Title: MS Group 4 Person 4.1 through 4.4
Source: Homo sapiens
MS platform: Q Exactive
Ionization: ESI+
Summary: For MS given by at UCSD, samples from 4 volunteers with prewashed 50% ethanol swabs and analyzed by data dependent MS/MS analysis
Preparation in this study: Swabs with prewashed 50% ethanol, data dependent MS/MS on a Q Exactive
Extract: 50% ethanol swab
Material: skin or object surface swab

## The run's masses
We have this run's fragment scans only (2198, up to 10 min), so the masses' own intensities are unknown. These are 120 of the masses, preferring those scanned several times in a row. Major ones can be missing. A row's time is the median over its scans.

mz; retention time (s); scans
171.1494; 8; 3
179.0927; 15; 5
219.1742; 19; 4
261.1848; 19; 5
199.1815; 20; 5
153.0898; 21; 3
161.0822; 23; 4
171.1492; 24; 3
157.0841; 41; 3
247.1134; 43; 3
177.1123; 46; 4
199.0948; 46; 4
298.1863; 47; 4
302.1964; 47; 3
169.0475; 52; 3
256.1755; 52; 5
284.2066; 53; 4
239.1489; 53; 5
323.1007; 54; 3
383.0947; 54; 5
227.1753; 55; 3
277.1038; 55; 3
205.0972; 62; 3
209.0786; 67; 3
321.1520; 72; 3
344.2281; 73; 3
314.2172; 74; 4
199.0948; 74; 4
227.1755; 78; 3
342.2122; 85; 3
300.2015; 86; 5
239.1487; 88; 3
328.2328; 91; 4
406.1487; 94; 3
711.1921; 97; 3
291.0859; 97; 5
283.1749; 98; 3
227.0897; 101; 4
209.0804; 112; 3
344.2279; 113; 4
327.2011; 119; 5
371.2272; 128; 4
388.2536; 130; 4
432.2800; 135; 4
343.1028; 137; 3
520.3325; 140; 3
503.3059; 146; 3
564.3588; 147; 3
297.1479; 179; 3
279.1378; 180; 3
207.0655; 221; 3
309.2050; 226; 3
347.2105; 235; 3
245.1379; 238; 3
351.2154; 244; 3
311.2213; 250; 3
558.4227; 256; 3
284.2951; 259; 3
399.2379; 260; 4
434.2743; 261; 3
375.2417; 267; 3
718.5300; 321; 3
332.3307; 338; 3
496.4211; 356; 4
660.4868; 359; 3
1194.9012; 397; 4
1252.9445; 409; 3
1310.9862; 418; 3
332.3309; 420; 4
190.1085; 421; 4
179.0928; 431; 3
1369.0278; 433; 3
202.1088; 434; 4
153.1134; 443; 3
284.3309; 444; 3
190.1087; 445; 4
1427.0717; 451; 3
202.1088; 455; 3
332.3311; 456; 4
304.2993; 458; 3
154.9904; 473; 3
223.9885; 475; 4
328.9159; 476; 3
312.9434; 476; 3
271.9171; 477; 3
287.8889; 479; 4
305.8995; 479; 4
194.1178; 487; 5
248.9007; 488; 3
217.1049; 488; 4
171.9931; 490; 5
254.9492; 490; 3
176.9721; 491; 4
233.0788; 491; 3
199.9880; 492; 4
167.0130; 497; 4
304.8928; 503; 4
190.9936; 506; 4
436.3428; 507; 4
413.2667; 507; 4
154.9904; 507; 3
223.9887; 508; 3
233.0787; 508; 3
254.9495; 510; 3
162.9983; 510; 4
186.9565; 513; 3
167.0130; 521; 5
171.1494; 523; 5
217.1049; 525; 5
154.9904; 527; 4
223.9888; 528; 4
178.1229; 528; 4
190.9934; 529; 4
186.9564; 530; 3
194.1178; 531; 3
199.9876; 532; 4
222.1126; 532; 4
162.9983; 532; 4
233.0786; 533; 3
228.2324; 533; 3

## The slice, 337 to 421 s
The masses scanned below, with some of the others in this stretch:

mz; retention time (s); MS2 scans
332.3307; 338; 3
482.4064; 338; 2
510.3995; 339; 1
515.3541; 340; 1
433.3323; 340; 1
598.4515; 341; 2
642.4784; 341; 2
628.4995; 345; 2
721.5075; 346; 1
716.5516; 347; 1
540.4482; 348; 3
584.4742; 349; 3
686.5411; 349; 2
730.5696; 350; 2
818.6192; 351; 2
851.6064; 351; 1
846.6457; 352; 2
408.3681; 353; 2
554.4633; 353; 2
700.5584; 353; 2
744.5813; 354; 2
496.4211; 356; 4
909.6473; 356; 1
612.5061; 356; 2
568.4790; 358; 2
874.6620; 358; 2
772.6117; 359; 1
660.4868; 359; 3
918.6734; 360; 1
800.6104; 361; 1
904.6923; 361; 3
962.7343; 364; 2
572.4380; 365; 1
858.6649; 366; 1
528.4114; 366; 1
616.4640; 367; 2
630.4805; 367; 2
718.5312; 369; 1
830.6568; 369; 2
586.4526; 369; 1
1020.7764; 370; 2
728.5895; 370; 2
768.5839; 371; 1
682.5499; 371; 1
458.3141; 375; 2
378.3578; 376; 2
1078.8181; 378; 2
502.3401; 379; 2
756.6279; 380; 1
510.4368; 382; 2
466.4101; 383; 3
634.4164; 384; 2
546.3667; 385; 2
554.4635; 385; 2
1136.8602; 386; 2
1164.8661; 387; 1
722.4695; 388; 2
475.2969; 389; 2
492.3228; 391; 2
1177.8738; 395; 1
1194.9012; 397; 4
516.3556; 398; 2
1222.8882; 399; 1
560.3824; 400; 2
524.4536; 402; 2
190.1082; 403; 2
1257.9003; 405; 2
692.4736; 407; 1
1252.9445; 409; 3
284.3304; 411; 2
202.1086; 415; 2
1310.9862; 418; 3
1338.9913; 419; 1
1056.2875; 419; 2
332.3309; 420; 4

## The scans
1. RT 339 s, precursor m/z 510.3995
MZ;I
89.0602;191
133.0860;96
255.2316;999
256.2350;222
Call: Tentatively CCCCCCCCCCCCCC(=O)OCCOCCOCCOCCOCCOCCO or a related isomer (C26H52O8, [M+NH4]+). Confidence 0.65. Likely class: Fatty Acyls.
Peaks:
  89.0602 = C4H9O2+
  255.2316 = C16H31O2+

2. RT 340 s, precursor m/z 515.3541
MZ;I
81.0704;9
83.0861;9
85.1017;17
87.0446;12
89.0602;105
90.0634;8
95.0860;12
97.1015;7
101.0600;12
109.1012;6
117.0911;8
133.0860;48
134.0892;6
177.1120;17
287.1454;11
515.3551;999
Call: Elutes with scan 1, and together they fit one molecule, C26H52O8, as [M+NH4]+ there and [M+Na]+ here. Tentatively CCCCCCCCCCCCCC(=O)OCCOCCOCCOCCOCCOCCO or a related isomer (C26H52O8, [M+Na]+). Another ion of the same compound would help confirm this. Confidence 0.59.
Peaks:
  81.0704 = C6H9+
  83.0861 = C6H11+
  85.1017 = C6H13+
  87.0446 = C4H7O2+
  89.0602 = C4H9O2+
  95.0860 = C7H11+
  97.1015 = C7H13+
  101.0600 = C5H9O2+
  109.1012 = C8H13+
  117.0911 = C6H13O2+
  287.1454 = C12H24NaO6+
  515.3551 = C26H52NaO8+ precursor

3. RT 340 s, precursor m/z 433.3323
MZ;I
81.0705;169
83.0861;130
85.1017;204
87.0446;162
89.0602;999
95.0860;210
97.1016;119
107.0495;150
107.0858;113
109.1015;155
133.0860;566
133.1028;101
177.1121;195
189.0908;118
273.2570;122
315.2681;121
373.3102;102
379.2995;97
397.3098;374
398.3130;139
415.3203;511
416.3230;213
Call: Best ion formula, uncertain: C27H45O4+. Confidence 0.59.
Peaks:
  81.0705 = C6H9+
  83.0861 = C6H11+
  85.1017 = C6H13+
  87.0446 = C4H7O2+
  95.0860 = C7H11+
  97.1016 = C7H13+
  107.0495 = C7H7O+
  107.0858 = C8H11+
  109.1015 = C8H13+
  189.0908 = C12H13O2+
  273.2570 = C20H33+
  315.2681 = C22H35O+
  373.3102 = C25H41O2+ loss of C2H4O2
  379.2995 = C27H39O+ loss of 3 H2O
  397.3098 = C27H41O2+ loss of 2 H2O
  415.3203 = C27H43O3+ loss of H2O

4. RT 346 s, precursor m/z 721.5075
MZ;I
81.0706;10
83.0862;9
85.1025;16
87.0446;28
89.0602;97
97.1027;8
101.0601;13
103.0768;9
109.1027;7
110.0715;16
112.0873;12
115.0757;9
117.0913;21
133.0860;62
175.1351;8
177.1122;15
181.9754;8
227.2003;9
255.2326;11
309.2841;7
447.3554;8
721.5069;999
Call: Tentatively CCCCCCCCCCCCCCOCCOCCOCCOCCOCCOCCOCCOCCOCCOCCOCCO or a related isomer (C36H74O12, [M+Na]+). Another ion of the same compound would help confirm this. Confidence 0.63.
Peaks:
  81.0706 = C6H9+
  83.0862 = C6H11+
  87.0446 = C4H7O2+
  89.0602 = C4H9O2+
  101.0601 = C5H9O2+
  115.0757 = C6H11O2+
  117.0913 = C6H13O2+
  227.2003 = C14H27O2+
  255.2326 = C16H31O2+
  721.5069 = C36H74NaO12+ precursor

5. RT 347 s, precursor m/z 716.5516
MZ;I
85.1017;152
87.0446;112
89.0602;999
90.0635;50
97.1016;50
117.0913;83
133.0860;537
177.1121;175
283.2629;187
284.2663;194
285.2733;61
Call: Comes out with scan 4, and together they fit one molecule, C36H74O12, as [M+Na]+ there and [M+NH4]+ here. Tentatively CCCCCCCCCCCCCCOCCOCCOCCOCCOCCOCCOCCOCCOCCOCCOCCO or a related isomer (C36H74O12, [M+NH4]+). Confidence 0.68.
Peaks:
  85.1017 = C6H13+
  87.0446 = C4H7O2+
  89.0602 = C4H9O2+
  97.1016 = C7H13+
  117.0913 = C6H13O2+
  283.2629 = C18H35O2+

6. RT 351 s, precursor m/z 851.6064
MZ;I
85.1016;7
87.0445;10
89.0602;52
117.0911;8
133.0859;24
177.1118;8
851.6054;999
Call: Best ion formula, uncertain: C43H88NaO14+. Another ion of the same compound would help confirm this. Confidence 0.75.
Peaks:
  85.1016 = C6H13+
  87.0445 = C4H7O2+
  89.0602 = C4H9O2+
  117.0911 = C6H13O2+
  851.6054 = C43H88NaO14+ precursor

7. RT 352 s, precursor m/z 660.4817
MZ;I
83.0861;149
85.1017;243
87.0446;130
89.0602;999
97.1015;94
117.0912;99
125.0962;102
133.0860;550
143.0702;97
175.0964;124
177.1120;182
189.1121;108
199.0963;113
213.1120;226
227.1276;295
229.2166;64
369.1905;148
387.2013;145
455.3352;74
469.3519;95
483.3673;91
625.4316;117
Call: By mass alone: 97.1015 C7H13+, 89.0602 C4H9O2+, 87.0446 C4H7O2+, 85.1017 C6H13+, 83.0861 C6H11+. Commonly read as 89.0602 (polyethylene glycol unit), though other structures fit.

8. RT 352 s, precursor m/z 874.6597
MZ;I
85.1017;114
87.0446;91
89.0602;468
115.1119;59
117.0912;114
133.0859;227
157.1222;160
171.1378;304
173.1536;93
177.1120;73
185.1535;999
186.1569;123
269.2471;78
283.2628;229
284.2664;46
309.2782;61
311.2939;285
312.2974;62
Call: By mass alone: 89.0602 C4H9O2+, 87.0446 C4H7O2+, 85.1017 C6H13+. Commonly read as 89.0602 (polyethylene glycol unit), though other structures fit.

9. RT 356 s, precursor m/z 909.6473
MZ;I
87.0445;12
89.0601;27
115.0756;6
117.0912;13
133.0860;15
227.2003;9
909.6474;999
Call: By mass alone: 89.0601 C4H9O2+, 87.0445 C4H7O2+. Commonly read as 89.0601 (polyethylene glycol unit), though other structures fit.

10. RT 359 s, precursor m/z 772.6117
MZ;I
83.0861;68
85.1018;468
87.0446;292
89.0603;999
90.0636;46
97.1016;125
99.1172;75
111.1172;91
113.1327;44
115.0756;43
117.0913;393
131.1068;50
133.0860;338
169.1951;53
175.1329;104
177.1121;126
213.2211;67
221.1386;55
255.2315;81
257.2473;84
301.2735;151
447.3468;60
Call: Tentatively CCCCCCCCCCCCCCCCCCOCCOCCOCCOCCOCCOCCOCCOCCOCCOCCOCCO or a related isomer (C40H82O12, [M+NH4]+). Confidence 0.52.
Peaks:
  83.0861 = C6H11+
  85.1018 = C6H13+
  87.0446 = C4H7O2+
  89.0603 = C4H9O2+
  97.1016 = C7H13+
  99.1172 = C7H15+
  111.1172 = C8H15+
  113.1327 = C8H17+
  115.0756 = C6H11O2+
  117.0913 = C6H13O2+
  131.1068 = C7H15O2+
  169.1951 = C12H25+
  175.1329 = C9H19O3+
  213.2211 = C14H29O+
  221.1386 = C10H21O5+
  255.2315 = C16H31O2+
  257.2473 = C16H33O2+
  301.2735 = C18H37O3+

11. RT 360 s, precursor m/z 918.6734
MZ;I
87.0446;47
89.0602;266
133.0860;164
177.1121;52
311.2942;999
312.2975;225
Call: Likely CCCCCCCCCCCCCCCCCC(=O)OCCOCCOCCOCCOCCOCCOCCOCCOCCOCCOCCOCCOCCOCCO or a close isomer (C46H92O16, [M+NH4]+). Confidence 0.70. Likely class: Fatty Acyls.
Peaks:
  87.0446 = C4H7O2+
  89.0602 = C4H9O2+
  311.2942 = C20H39O2+

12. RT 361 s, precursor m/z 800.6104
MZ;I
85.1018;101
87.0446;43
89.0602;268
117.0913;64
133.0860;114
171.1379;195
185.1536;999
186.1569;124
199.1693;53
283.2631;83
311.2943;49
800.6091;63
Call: Tentatively CCCCCCCCCCOCCOCCOCCOCCOCCOCCOCCOCCOCCOCCOCCOC(=O)CCCCCCCC or a related isomer (C41H82O13, [M+NH4]+). Confidence 0.60.
Peaks:
  85.1018 = C6H13+
  87.0446 = C4H7O2+
  89.0602 = C4H9O2+
  117.0913 = C6H13O2+
  171.1379 = C10H19O2+
  185.1536 = C11H21O2+
  199.1693 = C12H23O2+
  283.2631 = C18H35O2+
  311.2943 = C20H39O2+
  800.6091 = C41H86NO13+ precursor

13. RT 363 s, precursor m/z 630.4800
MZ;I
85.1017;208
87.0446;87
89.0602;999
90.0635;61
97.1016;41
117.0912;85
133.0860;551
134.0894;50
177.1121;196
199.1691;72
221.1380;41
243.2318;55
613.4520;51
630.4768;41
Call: Tentatively CCCCCCCCCCCOCCOCCOCCOCCOCCOCCOCCOCCOCCOCCO or a related isomer (C31H64O11, [M+NH4]+). Confidence 0.52. Likely class: Organooxygen compounds.
Possible structures for C31H64O11 [M+NH4]+ (probability):
  CCCCCCCCCCCOCCOCCOCCOCCOCCOCCOCCOCCOCCOCCO 0.35
  none of these 0.65
Peaks:
  85.1017 = C6H13+
  87.0446 = C4H7O2+
  89.0602 = C4H9O2+
  97.1016 = C7H13+
  117.0912 = C6H13O2+
  199.1691 = C12H23O2+
  221.1380 = C10H21O5+
  243.2318 = C15H31O2+
  613.4520 = C31H65O11+ loss of NH3
  630.4768 = C31H68NO11+ precursor

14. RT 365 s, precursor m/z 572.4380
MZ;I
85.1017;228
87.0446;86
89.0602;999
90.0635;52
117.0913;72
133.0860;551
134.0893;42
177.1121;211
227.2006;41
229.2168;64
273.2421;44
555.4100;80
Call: Tentatively CCCCCCCCCCOCCOCCOCCOCCOCCOCCOCCOCCOCCO or a related isomer (C28H58O10, [M+NH4]+). Confidence 0.51.
Peaks:
  85.1017 = C6H13+
  87.0446 = C4H7O2+
  89.0602 = C4H9O2+
  117.0913 = C6H13O2+
  227.2006 = C14H27O2+
  229.2168 = C14H29O2+
  273.2421 = C16H33O3+
  555.4100 = C28H59O10+ loss of NH3

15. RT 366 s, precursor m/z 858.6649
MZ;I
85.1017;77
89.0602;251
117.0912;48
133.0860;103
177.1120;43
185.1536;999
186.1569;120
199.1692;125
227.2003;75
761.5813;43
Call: By mass alone: 89.0602 C4H9O2+, 85.1017 C6H13+. Commonly read as 89.0602 (polyethylene glycol unit), though other structures fit.

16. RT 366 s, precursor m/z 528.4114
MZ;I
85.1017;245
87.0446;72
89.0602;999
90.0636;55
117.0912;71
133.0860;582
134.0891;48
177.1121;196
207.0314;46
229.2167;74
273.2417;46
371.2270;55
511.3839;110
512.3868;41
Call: Tentatively CCCCCCCCCCOCCOCCOCCOCCOCCOCCOCCOCCO or a related isomer (C26H54O9, [M+NH4]+). Confidence 0.68.
Peaks:
  85.1017 = C6H13+
  87.0446 = C4H7O2+
  89.0602 = C4H9O2+
  117.0912 = C6H13O2+
  229.2167 = C14H29O2+
  273.2417 = C16H33O3+
  371.2270 = C16H35O9+
  511.3839 = C26H55O9+ loss of NH3

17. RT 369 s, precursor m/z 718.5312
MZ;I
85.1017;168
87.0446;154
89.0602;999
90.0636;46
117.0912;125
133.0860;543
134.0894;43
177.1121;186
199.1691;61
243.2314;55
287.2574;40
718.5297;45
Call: Tentatively CCCCCCCCCCCOCCOCCOCCOCCOCCOCCOCCOCCOCCOCCOCCOCCO or a related isomer (C35H72O13, [M+NH4]+). Confidence 0.52.
Possible structures for C35H72O13 [M+NH4]+ (probability):
  CCCCCCCCCCCOCCOCCOCCOCCOCCOCCOCCOCCOCCOCCOCCOCCO 0.29
  none of these 0.71
Peaks:
  85.1017 = C6H13+
  87.0446 = C4H7O2+
  89.0602 = C4H9O2+
  117.0912 = C6H13O2+
  199.1691 = C12H23O2+
  243.2314 = C15H31O2+
  287.2574 = C17H35O3+
  718.5297 = C35H76NO13+ precursor

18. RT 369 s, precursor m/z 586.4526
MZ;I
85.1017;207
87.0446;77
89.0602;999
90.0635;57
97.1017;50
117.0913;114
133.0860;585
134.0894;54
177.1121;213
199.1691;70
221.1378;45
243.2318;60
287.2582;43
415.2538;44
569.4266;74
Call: Tentatively CCCCCCCCCCCOCCOCCOCCOCCOCCOCCOCCOCCOCCO or a related isomer (C29H60O10, [M+NH4]+). Confidence 0.60. Likely class: Organooxygen compounds.
Peaks:
  85.1017 = C6H13+
  87.0446 = C4H7O2+
  89.0602 = C4H9O2+
  97.1017 = C7H13+
  117.0913 = C6H13O2+
  199.1691 = C12H23O2+
  221.1378 = C10H21O5+
  243.2318 = C15H31O2+
  287.2582 = C17H35O3+
  415.2538 = C18H39O10+
  569.4266 = C29H61O10+ loss of NH3

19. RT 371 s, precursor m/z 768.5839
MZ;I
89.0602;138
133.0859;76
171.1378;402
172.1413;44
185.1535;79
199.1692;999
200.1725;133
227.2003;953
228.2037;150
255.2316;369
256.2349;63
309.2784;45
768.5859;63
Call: Likely formula C40H78O12 ([M+NH4]+, ion C40H82NO12+). Confidence 0.81.
Possible structures for C40H78O12 [M+NH4]+ (probability):
  CCCCCCCCCCCC(=O)OCCOCCOCCOCCOCCOCCOCCOCCOCCOC(=O)CCCCCCCCC 0.43
  CCCCCCCCCCCCCC(=O)OCCOCCOCCOCCOCCOCCOCCOCCOCCOC(=O)CCCCCCC (in silico) 0.03
  none of these 0.54
Peaks:
  89.0602 = C4H9O2+
  171.1378 = C10H19O2+
  185.1535 = C11H21O2+
  199.1692 = C12H23O2+
  227.2003 = C14H27O2+
  255.2316 = C16H31O2+
  309.2784 = C20H37O2+
  768.5859 = C40H82NO12+ precursor

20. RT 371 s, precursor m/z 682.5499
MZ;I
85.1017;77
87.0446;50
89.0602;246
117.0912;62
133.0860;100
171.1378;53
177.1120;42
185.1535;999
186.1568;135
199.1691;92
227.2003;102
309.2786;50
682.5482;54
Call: By mass alone: 89.0602 C4H9O2+, 85.1017 C6H13+. Commonly read as 89.0602 (polyethylene glycol unit), though other structures fit.

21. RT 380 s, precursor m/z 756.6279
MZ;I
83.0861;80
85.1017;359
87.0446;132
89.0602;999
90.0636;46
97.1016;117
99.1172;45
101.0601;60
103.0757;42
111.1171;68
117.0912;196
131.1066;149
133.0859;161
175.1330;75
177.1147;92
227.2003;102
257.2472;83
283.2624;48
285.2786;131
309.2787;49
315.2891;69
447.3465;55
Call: By mass alone: 111.1171 C8H15+, 101.0601 C5H9O2+, 97.1016 C7H13+, 89.0602 C4H9O2+, 87.0446 C4H7O2+, 85.1017 C6H13+, 83.0861 C6H11+. Commonly read as 89.0602 (polyethylene glycol unit), though other structures fit.

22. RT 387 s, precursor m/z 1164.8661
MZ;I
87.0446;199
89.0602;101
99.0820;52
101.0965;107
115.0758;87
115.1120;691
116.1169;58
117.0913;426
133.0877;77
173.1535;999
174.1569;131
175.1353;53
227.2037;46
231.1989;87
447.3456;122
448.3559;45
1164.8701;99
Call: By mass alone: 115.0758 C6H11O2+, 101.0965 C6H13O+, 89.0602 C4H9O2+, 87.0446 C4H7O2+.

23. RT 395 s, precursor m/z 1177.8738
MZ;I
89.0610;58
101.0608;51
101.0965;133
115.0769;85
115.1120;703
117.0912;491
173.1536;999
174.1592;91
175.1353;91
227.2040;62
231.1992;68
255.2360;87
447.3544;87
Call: By mass alone: 101.0965 C6H13O+, 101.0608 C5H9O2+.

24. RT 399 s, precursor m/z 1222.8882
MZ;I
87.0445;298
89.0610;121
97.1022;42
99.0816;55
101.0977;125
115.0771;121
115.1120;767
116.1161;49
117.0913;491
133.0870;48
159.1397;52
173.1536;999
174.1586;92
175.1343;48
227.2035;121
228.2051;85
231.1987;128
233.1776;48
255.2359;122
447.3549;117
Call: By mass alone: 99.0816 C6H11O+, 87.0445 C4H7O2+.

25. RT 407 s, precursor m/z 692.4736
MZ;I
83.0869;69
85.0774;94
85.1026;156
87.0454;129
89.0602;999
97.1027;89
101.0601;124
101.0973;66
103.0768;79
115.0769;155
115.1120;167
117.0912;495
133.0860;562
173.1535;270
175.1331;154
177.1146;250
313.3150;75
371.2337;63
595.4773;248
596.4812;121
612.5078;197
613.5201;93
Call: Neutral losses: HPO3 to 612.5078. By mass alone: 101.0601 C5H9O2+, 89.0602 C4H9O2+. Commonly read as 89.0602 (polyethylene glycol unit), though other structures fit.

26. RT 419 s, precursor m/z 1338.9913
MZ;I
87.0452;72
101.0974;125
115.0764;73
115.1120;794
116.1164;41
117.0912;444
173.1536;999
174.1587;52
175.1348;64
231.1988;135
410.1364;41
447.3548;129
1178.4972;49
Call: By mass alone: 115.0764 C6H11O2+, 87.0452 C4H7O2+.

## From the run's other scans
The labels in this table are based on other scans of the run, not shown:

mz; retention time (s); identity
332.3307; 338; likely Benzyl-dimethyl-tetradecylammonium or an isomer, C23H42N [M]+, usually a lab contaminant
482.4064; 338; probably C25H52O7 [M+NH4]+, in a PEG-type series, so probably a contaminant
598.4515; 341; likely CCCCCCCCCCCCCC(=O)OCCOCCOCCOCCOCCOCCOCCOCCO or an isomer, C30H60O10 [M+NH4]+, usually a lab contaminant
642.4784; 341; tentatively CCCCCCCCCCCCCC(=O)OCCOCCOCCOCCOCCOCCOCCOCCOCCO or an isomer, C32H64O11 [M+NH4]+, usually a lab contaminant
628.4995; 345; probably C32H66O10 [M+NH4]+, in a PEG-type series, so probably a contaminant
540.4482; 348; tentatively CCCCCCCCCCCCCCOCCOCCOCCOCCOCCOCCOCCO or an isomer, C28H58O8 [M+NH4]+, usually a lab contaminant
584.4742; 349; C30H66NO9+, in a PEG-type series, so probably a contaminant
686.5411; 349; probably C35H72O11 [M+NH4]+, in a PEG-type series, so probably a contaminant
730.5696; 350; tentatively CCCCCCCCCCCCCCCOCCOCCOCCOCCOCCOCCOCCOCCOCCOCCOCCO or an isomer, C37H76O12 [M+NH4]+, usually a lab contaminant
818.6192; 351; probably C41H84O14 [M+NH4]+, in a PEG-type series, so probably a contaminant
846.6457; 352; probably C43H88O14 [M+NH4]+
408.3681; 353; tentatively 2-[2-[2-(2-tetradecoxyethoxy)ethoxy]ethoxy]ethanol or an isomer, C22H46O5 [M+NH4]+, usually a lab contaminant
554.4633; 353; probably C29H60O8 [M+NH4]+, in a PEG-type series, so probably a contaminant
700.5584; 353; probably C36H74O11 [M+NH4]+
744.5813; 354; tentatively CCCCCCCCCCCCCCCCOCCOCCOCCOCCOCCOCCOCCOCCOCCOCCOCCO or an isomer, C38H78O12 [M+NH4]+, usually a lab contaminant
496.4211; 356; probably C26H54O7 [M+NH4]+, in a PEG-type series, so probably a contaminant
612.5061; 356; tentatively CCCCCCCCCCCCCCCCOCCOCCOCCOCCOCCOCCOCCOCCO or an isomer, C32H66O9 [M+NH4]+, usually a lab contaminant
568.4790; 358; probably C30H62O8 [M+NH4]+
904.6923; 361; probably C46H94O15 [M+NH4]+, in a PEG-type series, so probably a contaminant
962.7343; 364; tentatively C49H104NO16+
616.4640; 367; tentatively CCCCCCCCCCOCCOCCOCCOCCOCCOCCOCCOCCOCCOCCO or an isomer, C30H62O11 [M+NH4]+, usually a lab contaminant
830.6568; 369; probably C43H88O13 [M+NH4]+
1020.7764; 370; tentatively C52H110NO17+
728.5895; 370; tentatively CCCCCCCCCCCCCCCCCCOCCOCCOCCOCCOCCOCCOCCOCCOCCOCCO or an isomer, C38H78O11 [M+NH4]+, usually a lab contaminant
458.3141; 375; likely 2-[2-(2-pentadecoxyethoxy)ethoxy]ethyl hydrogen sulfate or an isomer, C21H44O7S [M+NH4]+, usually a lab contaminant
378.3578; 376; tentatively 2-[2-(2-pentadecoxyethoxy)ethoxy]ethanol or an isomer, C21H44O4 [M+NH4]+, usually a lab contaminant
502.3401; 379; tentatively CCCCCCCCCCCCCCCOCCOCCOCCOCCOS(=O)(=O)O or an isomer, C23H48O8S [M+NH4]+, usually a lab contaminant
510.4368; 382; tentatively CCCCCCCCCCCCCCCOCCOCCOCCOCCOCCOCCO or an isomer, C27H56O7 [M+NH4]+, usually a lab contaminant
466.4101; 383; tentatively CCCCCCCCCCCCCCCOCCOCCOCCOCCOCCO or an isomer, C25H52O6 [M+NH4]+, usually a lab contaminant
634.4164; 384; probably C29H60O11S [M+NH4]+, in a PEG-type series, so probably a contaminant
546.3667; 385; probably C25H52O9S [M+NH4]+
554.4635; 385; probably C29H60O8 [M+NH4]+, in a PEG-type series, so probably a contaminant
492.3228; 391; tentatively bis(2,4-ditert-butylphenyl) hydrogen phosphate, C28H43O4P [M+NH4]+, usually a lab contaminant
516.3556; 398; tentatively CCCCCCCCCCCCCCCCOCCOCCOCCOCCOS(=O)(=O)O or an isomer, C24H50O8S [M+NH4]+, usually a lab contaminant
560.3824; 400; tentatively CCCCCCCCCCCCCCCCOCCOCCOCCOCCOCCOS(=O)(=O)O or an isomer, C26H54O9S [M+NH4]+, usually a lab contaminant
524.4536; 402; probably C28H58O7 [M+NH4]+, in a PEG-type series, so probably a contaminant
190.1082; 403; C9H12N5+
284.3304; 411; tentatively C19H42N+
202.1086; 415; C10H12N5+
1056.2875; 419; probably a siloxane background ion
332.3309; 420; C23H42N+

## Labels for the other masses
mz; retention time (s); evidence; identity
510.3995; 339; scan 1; tentatively CCCCCCCCCCCCCC(=O)OCCOCCOCCOCCOCCOCCO or an isomer, C26H52O8 [M+NH4]+, usually a lab contaminant
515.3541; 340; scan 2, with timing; probably [M+Na]+ of the molecule that gives 510.3995 (tentatively CCCCCCCCCCCCCC(=O)OCCOCCOCCOCCOCCOCCO or an isomer), usually a lab contaminant
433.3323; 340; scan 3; tentatively C27H45O4+
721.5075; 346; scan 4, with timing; probably [M+Na]+ of the molecule that gives 716.5516 (C36H74O12), usually a lab contaminant
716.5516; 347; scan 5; tentatively CCCCCCCCCCCCCCOCCOCCOCCOCCOCCOCCOCCOCCOCCOCCOCCO or an isomer, C36H74O12 [M+NH4]+, usually a lab contaminant
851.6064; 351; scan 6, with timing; probably [M+Na]+ of the molecule that gives 846.6457 (C43H88O14)
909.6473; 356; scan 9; unknown
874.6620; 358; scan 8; unknown
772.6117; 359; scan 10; tentatively CCCCCCCCCCCCCCCCCCOCCOCCOCCOCCOCCOCCOCCOCCOCCOCCOCCO or an isomer, C40H82O12 [M+NH4]+, usually a lab contaminant
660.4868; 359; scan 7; unknown
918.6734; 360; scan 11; likely CCCCCCCCCCCCCCCCCC(=O)OCCOCCOCCOCCOCCOCCOCCOCCOCCOCCOCCOCCOCCOCCO or an isomer, C46H92O16 [M+NH4]+, usually a lab contaminant
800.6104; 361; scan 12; tentatively CCCCCCCCCCOCCOCCOCCOCCOCCOCCOCCOCCOCCOCCOCCOC(=O)CCCCCCCC or an isomer, C41H82O13 [M+NH4]+, usually a lab contaminant
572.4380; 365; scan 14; tentatively CCCCCCCCCCOCCOCCOCCOCCOCCOCCOCCOCCOCCO or an isomer, C28H58O10 [M+NH4]+, usually a lab contaminant
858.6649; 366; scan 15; unknown
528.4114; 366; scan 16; tentatively CCCCCCCCCCOCCOCCOCCOCCOCCOCCOCCOCCO or an isomer, C26H54O9 [M+NH4]+, usually a lab contaminant
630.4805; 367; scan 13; tentatively CCCCCCCCCCCOCCOCCOCCOCCOCCOCCOCCOCCOCCOCCO or an isomer, C31H64O11 [M+NH4]+, usually a lab contaminant
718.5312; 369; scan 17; tentatively CCCCCCCCCCCOCCOCCOCCOCCOCCOCCOCCOCCOCCOCCOCCOCCO or an isomer, C35H72O13 [M+NH4]+, usually a lab contaminant
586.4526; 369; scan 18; tentatively CCCCCCCCCCCOCCOCCOCCOCCOCCOCCOCCOCCOCCO or an isomer, C29H60O10 [M+NH4]+, usually a lab contaminant
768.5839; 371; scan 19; probably C40H78O12 [M+NH4]+
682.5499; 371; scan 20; unknown
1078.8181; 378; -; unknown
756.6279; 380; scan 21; unknown
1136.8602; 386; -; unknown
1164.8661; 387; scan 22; unknown
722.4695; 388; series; probably a PEG-type polymer or detergent, in a series with steps of C2H4O
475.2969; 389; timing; probably [M+H]+ of the molecule that gives 492.3228 (C28H43O4P), usually a lab contaminant
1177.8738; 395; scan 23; unknown
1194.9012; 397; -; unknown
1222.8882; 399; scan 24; unknown
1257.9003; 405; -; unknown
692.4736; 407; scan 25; unknown
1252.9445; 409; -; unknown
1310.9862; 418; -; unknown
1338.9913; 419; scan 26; unknown

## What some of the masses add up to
- At 339 s, 2 masses probably come from one molecule, tentatively CCCCCCCCCCCCCC(=O)OCCOCCOCCOCCOCCOCCO or an isomer (C26H52O8), usually a lab contaminant: 510.3995 [M+NH4]+ and 515.3541 [M+Na]+.
- At 347 s, 2 masses probably come from one molecule, tentatively CCCCCCCCCCCCCCOCCOCCOCCOCCOCCOCCOCCOCCOCCOCCOCCO or an isomer (C36H74O12), usually a lab contaminant: 716.5516 [M+NH4]+ and 721.5075 [M+Na]+.
- At 352 s, 2 masses probably come from one molecule, C43H88O14: 846.6457 [M+NH4]+ and 851.6064 [M+Na]+.
- At 391 s, 2 masses probably come from one molecule, tentatively bis(2,4-ditert-butylphenyl) hydrogen phosphate (C28H43O4P), usually a lab contaminant: 492.3228 [M+NH4]+ and 475.2969 [M+H]+.